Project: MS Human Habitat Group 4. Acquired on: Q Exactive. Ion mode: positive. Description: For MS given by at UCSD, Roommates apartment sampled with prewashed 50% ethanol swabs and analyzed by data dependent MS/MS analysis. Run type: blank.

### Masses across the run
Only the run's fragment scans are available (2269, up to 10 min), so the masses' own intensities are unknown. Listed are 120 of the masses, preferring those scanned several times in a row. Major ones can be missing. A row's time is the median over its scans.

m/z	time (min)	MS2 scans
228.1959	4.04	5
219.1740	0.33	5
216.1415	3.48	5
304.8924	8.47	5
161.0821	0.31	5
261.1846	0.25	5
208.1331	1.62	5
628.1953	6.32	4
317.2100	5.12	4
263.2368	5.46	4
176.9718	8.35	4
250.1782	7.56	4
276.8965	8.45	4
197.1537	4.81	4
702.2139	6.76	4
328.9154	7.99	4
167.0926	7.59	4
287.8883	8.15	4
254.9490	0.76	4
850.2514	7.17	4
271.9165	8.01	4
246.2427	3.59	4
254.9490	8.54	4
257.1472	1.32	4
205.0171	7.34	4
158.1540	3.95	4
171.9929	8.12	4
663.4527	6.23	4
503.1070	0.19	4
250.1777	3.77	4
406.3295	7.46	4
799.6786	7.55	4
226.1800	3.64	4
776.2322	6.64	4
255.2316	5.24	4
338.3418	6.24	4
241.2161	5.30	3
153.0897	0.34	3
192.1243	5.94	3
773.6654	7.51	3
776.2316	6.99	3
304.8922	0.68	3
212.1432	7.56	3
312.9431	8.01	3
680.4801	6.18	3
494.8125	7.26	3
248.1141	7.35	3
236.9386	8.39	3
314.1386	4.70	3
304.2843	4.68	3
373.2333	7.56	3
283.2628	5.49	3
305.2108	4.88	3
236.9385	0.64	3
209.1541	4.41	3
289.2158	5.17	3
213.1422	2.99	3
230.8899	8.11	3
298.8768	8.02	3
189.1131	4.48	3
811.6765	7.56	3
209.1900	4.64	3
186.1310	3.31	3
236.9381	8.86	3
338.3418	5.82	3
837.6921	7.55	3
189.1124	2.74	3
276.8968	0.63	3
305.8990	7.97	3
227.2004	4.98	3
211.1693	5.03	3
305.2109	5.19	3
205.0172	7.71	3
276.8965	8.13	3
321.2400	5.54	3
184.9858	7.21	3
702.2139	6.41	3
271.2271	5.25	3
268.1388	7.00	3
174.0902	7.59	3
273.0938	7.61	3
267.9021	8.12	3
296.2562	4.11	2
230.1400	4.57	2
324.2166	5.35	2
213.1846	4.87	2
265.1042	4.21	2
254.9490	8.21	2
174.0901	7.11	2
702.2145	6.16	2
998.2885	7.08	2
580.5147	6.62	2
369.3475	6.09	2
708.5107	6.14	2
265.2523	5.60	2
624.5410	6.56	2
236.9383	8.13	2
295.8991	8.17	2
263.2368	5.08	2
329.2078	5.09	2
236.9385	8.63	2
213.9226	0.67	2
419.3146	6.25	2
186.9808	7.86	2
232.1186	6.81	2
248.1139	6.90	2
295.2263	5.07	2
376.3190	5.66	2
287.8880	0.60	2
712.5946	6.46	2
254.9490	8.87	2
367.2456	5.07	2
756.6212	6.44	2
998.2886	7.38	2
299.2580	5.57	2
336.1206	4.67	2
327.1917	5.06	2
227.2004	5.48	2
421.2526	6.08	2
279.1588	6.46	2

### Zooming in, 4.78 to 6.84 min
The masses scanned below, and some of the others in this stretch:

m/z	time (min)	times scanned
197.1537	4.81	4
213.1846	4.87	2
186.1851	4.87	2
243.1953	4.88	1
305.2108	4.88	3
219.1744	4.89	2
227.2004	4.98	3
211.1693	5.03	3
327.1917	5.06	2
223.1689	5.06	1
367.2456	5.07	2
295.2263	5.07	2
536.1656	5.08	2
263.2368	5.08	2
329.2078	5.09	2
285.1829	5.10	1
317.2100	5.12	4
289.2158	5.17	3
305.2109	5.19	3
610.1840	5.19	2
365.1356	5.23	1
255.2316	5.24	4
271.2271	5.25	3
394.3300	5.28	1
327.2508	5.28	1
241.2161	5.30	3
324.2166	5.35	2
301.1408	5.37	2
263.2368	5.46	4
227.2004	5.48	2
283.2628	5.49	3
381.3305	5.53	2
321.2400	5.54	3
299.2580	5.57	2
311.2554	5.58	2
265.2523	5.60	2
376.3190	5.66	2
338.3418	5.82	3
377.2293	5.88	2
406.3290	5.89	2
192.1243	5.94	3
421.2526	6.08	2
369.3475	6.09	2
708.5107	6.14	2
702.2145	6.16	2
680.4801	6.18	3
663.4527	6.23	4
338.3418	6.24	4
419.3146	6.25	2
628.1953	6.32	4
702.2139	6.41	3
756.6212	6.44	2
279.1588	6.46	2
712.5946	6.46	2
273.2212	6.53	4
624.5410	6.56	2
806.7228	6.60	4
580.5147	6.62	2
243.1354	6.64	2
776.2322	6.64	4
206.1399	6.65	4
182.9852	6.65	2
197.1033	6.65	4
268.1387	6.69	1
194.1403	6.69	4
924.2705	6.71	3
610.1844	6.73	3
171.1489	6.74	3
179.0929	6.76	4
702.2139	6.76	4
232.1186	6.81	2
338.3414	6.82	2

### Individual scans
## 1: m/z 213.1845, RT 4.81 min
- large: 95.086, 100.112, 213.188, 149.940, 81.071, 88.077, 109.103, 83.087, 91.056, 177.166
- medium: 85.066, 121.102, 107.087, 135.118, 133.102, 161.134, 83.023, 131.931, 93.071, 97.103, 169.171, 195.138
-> Composition C13H25O2+; not identified further. A better scan would help confirm this.

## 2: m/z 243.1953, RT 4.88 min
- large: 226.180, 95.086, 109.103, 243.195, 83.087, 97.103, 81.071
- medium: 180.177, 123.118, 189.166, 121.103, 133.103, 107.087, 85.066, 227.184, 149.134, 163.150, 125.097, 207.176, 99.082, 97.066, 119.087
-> Ion C14H27O3+, likely [M+H]+ of C14H26O3; structure open.

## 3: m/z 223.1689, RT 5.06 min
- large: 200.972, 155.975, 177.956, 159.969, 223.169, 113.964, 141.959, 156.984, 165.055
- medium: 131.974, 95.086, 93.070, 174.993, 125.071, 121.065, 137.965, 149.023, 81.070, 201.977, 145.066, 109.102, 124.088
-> Best ion formula, uncertain: C14H23O2+. Much of the strong signal is not assigned to this ion.

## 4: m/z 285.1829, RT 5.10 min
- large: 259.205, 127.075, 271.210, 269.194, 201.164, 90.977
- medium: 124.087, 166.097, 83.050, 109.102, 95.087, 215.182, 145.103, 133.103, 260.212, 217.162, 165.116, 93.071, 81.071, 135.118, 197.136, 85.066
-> By mass alone: 127.075 C7H11O2+, 124.087 C6H10N3+, 109.102 C8H13+, 83.050 C5H7O+.

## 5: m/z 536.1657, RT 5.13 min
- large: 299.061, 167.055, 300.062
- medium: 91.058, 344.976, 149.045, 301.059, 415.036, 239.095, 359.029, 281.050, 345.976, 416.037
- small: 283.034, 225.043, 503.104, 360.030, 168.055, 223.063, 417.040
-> Likely siloxane background ion. Estimated probability 0.95.

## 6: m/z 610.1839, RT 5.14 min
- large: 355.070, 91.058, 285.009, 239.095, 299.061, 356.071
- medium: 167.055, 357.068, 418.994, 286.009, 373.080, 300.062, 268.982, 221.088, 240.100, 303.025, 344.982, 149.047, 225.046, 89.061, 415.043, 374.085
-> Likely siloxane background ion. Estimated probability 0.95.

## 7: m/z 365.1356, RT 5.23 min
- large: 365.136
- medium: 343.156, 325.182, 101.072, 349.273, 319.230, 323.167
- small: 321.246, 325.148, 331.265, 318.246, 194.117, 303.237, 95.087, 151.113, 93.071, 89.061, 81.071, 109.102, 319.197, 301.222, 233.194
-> Composition C20H22NaO5+; not identified further. A better scan would help confirm this.

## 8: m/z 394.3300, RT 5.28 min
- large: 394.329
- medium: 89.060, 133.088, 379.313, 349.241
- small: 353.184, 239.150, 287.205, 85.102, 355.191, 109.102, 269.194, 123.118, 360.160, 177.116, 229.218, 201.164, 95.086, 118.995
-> Best ion formula, uncertain: C22H45NNaO3+. Another ion of the same compound would help confirm this. Estimated probability 0.79.
Assigned peaks:
  394.329 = C22H45NNaO3+ precursor
  229.218 = C14H29O2+
  201.164 = C15H21+
  109.102 = C8H13+
  95.086 = C7H11+
  85.102 = C6H13+

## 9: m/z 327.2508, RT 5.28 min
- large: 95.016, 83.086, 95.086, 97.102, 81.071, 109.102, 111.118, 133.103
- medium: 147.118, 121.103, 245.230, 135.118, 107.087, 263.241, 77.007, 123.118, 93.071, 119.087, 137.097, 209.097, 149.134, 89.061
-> Best ion formula, uncertain: C17H36NaO4+. Another ion of the same compound would help confirm this.

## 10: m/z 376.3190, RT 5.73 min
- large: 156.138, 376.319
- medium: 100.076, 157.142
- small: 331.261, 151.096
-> Best ion formula, uncertain: C22H43NNaO2+. Another ion of the same compound would help confirm this. Estimated probability 0.83.
Assigned peaks:
  376.319 = C22H43NNaO2+ precursor
  331.261 = C20H36NaO2+ (loss of C2H7N)
  156.138 = C9H18NO+
  100.076 = C5H10NO+

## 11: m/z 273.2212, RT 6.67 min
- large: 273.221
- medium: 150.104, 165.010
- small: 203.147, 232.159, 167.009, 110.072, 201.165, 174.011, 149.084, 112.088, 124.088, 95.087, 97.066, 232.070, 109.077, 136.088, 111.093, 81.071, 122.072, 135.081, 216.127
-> Best ion formula, uncertain: C19H29O+. This spectrum alone may not be enough to confirm it. Estimated probability 0.74.
Assigned peaks:
  273.221 = C19H29O+ precursor
  201.165 = C15H21+ (loss of C4H8O)
  150.104 = C10H14O+•
  136.088 = C9H12O+•
  135.081 = C9H11O+
  122.072 = C8H10O+•
  97.066 = C6H9O+
  95.087 = C7H11+
  81.071 = C6H9+

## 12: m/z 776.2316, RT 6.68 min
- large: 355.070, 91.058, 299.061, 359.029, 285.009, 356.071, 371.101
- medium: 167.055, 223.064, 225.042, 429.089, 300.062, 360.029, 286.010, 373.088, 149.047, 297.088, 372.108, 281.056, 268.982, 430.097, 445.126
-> Likely siloxane background ion. Estimated probability 0.95.

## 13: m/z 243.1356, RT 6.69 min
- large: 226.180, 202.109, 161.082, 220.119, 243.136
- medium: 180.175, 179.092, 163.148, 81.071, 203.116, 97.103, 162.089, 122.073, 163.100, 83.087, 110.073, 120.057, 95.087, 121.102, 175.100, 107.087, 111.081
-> Composition C12H15N6+; not identified further. Another ion of the same compound would help confirm this.

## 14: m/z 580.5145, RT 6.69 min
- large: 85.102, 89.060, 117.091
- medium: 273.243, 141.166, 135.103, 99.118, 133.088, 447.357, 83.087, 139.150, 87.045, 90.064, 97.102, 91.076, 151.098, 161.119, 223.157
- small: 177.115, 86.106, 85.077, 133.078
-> Ion C32H70NO7+, likely [M+NH4]+ of C32H66O7; structure open. Estimated probability 0.70. Likely class: Organooxygen compounds.
Assigned peaks:
  273.243 = C16H33O3+
  161.119 = C8H17O3+
  151.098 = C6H15O4+
  117.091 = C6H13O2+
  97.102 = C7H13+
  91.076 = C4H11O2+
  87.045 = C4H7O2+
  85.102 = C6H13+
  83.087 = C6H11+

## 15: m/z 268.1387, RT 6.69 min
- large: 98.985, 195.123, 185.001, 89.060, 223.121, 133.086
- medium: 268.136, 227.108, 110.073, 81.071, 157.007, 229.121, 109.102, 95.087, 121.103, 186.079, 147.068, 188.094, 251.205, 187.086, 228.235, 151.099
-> Best ion formula, uncertain: C10H22NO7+. This spectrum alone may not be enough to confirm it.

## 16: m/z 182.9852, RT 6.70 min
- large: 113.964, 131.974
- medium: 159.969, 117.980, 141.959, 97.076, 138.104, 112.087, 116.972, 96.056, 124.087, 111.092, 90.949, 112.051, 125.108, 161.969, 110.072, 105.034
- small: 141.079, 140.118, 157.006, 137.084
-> Likely inorganic or metal-containing ion. Estimated probability 0.80.

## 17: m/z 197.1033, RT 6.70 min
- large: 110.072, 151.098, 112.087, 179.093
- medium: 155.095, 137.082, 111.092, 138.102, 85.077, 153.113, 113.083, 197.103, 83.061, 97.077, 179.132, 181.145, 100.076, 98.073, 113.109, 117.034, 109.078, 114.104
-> Ion C8H13N4O2+, likely [M+H]+ of C8H12N4O2; structure open. Estimated probability 0.85.
Possible structures for C8H12N4O2 [M+H]+ (probability):
  2-acetamido-3-(1H-imidazol-5-yl)propanamide, CC(=O)NC(Cc1cnc[nH]1)C(N)=O: 0.09
  N-acetyl-2-amino-3-(1H-imidazol-5-yl)propanamide, CC(=O)NC(=O)C(N)Cc1cnc[nH]1: 0.06
  CC(=N)NC(Cc1cnc[nH]1)C(=O)O (in silico): 0.03
  other: 0.82
Assigned peaks:
  197.103 = C8H13N4O2+ precursor
  179.093 = C8H11N4O+ (loss of H2O)
  153.113 = C7H13N4+ (loss of CO2)
  151.098 = C7H11N4+ (loss of CH2O2)
  138.102 = C7H12N3+ (loss of CHNO2)
  137.082 = C6H9N4+ (loss of C2H4O2)
  113.083 = C4H9N4+ (loss of C4H4O2)
  112.087 = C5H10N3+ (loss of C3H3NO2)
  111.092 = C6H11N2+ (loss of C2H2N2O2)
  110.072 = C5H8N3+ (loss of C3H5NO2)
  100.076 = C5H10NO+ (loss of C3H3N3O)
  85.077 = C4H9N2+
  83.061 = C4H7N2+

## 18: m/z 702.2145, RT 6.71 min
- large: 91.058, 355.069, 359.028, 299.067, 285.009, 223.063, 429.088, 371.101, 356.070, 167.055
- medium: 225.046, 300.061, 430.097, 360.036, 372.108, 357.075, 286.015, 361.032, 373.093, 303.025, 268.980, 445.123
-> Likely siloxane background ion. Estimated probability 0.95.

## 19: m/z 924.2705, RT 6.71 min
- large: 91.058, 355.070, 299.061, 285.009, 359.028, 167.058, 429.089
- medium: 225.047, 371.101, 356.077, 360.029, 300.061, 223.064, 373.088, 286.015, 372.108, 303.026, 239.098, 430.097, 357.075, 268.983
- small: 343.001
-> Likely siloxane background ion. Estimated probability 0.95.

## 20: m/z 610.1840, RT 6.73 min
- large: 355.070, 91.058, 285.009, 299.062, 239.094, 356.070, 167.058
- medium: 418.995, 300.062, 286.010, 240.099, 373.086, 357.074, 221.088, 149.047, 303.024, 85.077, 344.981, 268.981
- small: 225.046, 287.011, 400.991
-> Likely siloxane background ion. Estimated probability 0.95.

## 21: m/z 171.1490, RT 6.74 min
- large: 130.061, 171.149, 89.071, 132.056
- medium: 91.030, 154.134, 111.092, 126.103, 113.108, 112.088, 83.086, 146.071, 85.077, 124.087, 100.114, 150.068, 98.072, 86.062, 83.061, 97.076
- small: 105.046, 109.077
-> Best ion formula, uncertain: C9H19N2O+. This spectrum alone may not be enough to confirm it.

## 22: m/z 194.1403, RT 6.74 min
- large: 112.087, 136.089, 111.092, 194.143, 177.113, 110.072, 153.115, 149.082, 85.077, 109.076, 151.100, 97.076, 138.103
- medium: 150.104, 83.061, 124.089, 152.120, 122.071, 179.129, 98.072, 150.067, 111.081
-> Losses from the precursor: NH3 to 177.113, C2H7N to 149.082. By mass alone: 138.103 C7H12N3+, 122.071 C6H8N3+, 112.087 C5H10N3+, 111.092 C6H11N2+, 110.072 C5H8N3+, 109.076 C6H9N2+, 98.072 C4H8N3+, 97.076 C5H9N2+, 85.077 C4H9N2+, 83.061 C4H7N2+.

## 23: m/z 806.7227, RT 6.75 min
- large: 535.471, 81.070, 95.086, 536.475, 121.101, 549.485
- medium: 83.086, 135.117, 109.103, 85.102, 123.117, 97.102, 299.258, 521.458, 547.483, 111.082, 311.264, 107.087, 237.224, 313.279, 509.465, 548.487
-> Composition C50H96NO6+; not identified further. Estimated probability 1.00. Likely class: Glycerolipids.
Assigned peaks:
  521.458 = C33H61O4+
  299.258 = C18H35O3+
  135.117 = C10H15+
  123.117 = C9H15+
  121.101 = C9H13+
  97.102 = C7H13+
  95.086 = C7H11+
  85.102 = C6H13+
  83.086 = C6H11+
  81.070 = C6H9+

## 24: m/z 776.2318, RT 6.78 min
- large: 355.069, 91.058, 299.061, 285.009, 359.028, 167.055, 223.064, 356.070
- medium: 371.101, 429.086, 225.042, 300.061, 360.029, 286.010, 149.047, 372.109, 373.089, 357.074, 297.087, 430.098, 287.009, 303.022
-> Likely siloxane background ion. Estimated probability 0.95.

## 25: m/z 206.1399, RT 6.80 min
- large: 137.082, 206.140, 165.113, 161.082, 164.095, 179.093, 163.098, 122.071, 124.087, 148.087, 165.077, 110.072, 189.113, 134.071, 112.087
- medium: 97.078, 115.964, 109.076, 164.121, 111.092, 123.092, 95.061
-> Best ion formula, uncertain: C10H16N5+. Estimated probability 0.68.
Assigned peaks:
  206.140 = C10H16N5+ precursor
  189.113 = C10H13N4+ (loss of NH3)
  165.113 = C8H13N4+ (loss of C2H3N)
  163.098 = C8H11N4+ (loss of C2H5N)
  161.082 = C8H9N4+ (loss of C2H7N)
  148.087 = C8H10N3+ (loss of C2H6N2)
  137.082 = C6H9N4+ (loss of C4H7N)
  134.071 = C7H8N3+ (loss of C3H8N2)
  124.087 = C6H10N3+ (loss of C4H6N2)
  123.092 = C7H11N2+ (loss of C3H5N3)
  122.071 = C6H8N3+ (loss of C4H8N2)
  112.087 = C5H10N3+ (loss of C5H6N2)
  111.092 = C6H11N2+ (loss of C4H5N3)
  110.072 = C5H8N3+ (loss of C5H8N2)
  109.076 = C6H9N2+ (loss of C4H7N3)
  95.061 = C5H7N2+

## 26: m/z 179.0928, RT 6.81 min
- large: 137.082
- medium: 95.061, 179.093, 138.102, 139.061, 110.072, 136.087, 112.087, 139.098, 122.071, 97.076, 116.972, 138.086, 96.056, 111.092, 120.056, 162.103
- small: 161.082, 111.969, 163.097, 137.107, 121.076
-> Ion C8H11N4O+, likely [M+H]+ of C8H10N4O; structure open. Estimated probability 0.84.
Assigned peaks:
  179.093 = C8H11N4O+ precursor
  161.082 = C8H9N4+ (loss of H2O)
  139.061 = C5H7N4O+ (loss of C3H4)
  137.082 = C6H9N4+ (loss of C2H2O)
  136.087 = C7H10N3+ (loss of HNCO)
  122.071 = C6H8N3+ (loss of C2H3NO)
  120.056 = C6H6N3+ (loss of C2H5NO)
  112.087 = C5H10N3+ (loss of C3HNO)
  111.092 = C6H11N2+ (loss of C2N2O)
  110.072 = C5H8N3+ (loss of C3H3NO)
  97.076 = C5H9N2+ (loss of C3H2N2O)
  96.056 = C4H6N3+ (loss of C4H5NO)
  95.061 = C5H7N2+ (loss of C3H4N2O)

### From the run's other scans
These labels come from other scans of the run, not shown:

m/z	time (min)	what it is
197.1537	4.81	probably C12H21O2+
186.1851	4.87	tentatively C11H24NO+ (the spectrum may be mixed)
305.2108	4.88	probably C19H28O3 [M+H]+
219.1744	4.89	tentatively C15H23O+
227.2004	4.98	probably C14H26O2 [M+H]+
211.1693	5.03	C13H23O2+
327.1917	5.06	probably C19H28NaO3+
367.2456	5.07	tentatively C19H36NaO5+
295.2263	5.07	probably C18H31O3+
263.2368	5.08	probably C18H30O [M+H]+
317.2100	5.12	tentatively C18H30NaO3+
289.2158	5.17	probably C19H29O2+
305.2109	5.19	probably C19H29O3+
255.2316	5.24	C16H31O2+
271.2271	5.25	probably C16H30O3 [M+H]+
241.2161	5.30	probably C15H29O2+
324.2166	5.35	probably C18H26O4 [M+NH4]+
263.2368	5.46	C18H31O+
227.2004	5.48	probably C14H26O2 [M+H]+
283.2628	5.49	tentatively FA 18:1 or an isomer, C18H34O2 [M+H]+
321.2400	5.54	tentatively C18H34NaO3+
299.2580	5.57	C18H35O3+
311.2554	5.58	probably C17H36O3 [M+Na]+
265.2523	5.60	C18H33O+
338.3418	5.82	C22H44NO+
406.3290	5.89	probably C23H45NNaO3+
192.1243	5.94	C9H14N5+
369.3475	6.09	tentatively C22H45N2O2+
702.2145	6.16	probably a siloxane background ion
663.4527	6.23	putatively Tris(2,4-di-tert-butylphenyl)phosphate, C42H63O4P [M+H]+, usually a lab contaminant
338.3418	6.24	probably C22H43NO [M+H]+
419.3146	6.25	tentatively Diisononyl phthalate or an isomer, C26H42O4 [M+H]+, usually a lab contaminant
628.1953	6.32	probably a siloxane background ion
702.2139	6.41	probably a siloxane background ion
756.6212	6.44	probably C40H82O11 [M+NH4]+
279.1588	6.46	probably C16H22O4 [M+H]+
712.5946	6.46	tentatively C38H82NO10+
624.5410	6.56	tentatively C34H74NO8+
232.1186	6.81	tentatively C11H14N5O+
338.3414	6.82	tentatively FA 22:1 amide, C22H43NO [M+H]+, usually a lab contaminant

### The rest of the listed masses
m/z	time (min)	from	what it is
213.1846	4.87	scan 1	probably C13H25O2+
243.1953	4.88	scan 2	probably C14H26O3 [M+H]+
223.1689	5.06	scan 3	tentatively C14H23O2+ (the spectrum may be mixed)
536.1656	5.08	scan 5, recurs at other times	probably a siloxane background ion (perhaps background, or a peak's tail)
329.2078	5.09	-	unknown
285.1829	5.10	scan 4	unknown
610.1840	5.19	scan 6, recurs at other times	probably a siloxane background ion (perhaps background, or a peak's tail)
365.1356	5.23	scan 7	probably C20H22NaO5+
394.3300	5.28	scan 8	tentatively C22H45NNaO3+
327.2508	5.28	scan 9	tentatively C17H36NaO4+
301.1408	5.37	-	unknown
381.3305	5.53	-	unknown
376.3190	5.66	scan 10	tentatively C22H43NNaO2+
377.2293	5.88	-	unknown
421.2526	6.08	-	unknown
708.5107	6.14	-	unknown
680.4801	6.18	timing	probably [M+NH4]+ of the molecule that gives 663.4527 (putatively Tris(2,4-di-tert-butylphenyl)phosphate), usually a lab contaminant
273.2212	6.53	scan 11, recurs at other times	tentatively C19H29O+ (perhaps background, or a peak's tail)
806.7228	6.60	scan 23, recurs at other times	C50H96NO6+ (perhaps background, or a peak's tail)
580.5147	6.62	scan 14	probably C32H66O7 [M+NH4]+
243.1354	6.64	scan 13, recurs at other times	probably C12H15N6+ (perhaps background, or a peak's tail)
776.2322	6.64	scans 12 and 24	probably a siloxane background ion
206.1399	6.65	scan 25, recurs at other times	tentatively C10H16N5+ (perhaps background, or a peak's tail)
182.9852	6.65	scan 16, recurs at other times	probably an inorganic or metal-containing ion (perhaps background, or a peak's tail)
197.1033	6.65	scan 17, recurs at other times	probably C8H12N4O2 [M+H]+ (perhaps background, or a peak's tail)
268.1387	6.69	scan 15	tentatively C10H22NO7+
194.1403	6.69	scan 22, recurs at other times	unknown (perhaps background, or a peak's tail)
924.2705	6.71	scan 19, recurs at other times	probably a siloxane background ion (perhaps background, or a peak's tail)
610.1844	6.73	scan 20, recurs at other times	probably a siloxane background ion (perhaps background, or a peak's tail)
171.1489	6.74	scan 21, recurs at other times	tentatively C9H19N2O+ (perhaps background, or a peak's tail)
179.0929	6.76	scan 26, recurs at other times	probably C8H10N4O [M+H]+ (perhaps background, or a peak's tail)
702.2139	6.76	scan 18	probably a siloxane background ion

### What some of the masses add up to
- At 6.23 min, 2 masses probably come from one molecule, putatively Tris(2,4-di-tert-butylphenyl)phosphate (C42H63O4P), usually a lab contaminant: 663.4527 [M+H]+ and 680.4801 [M+NH4]+.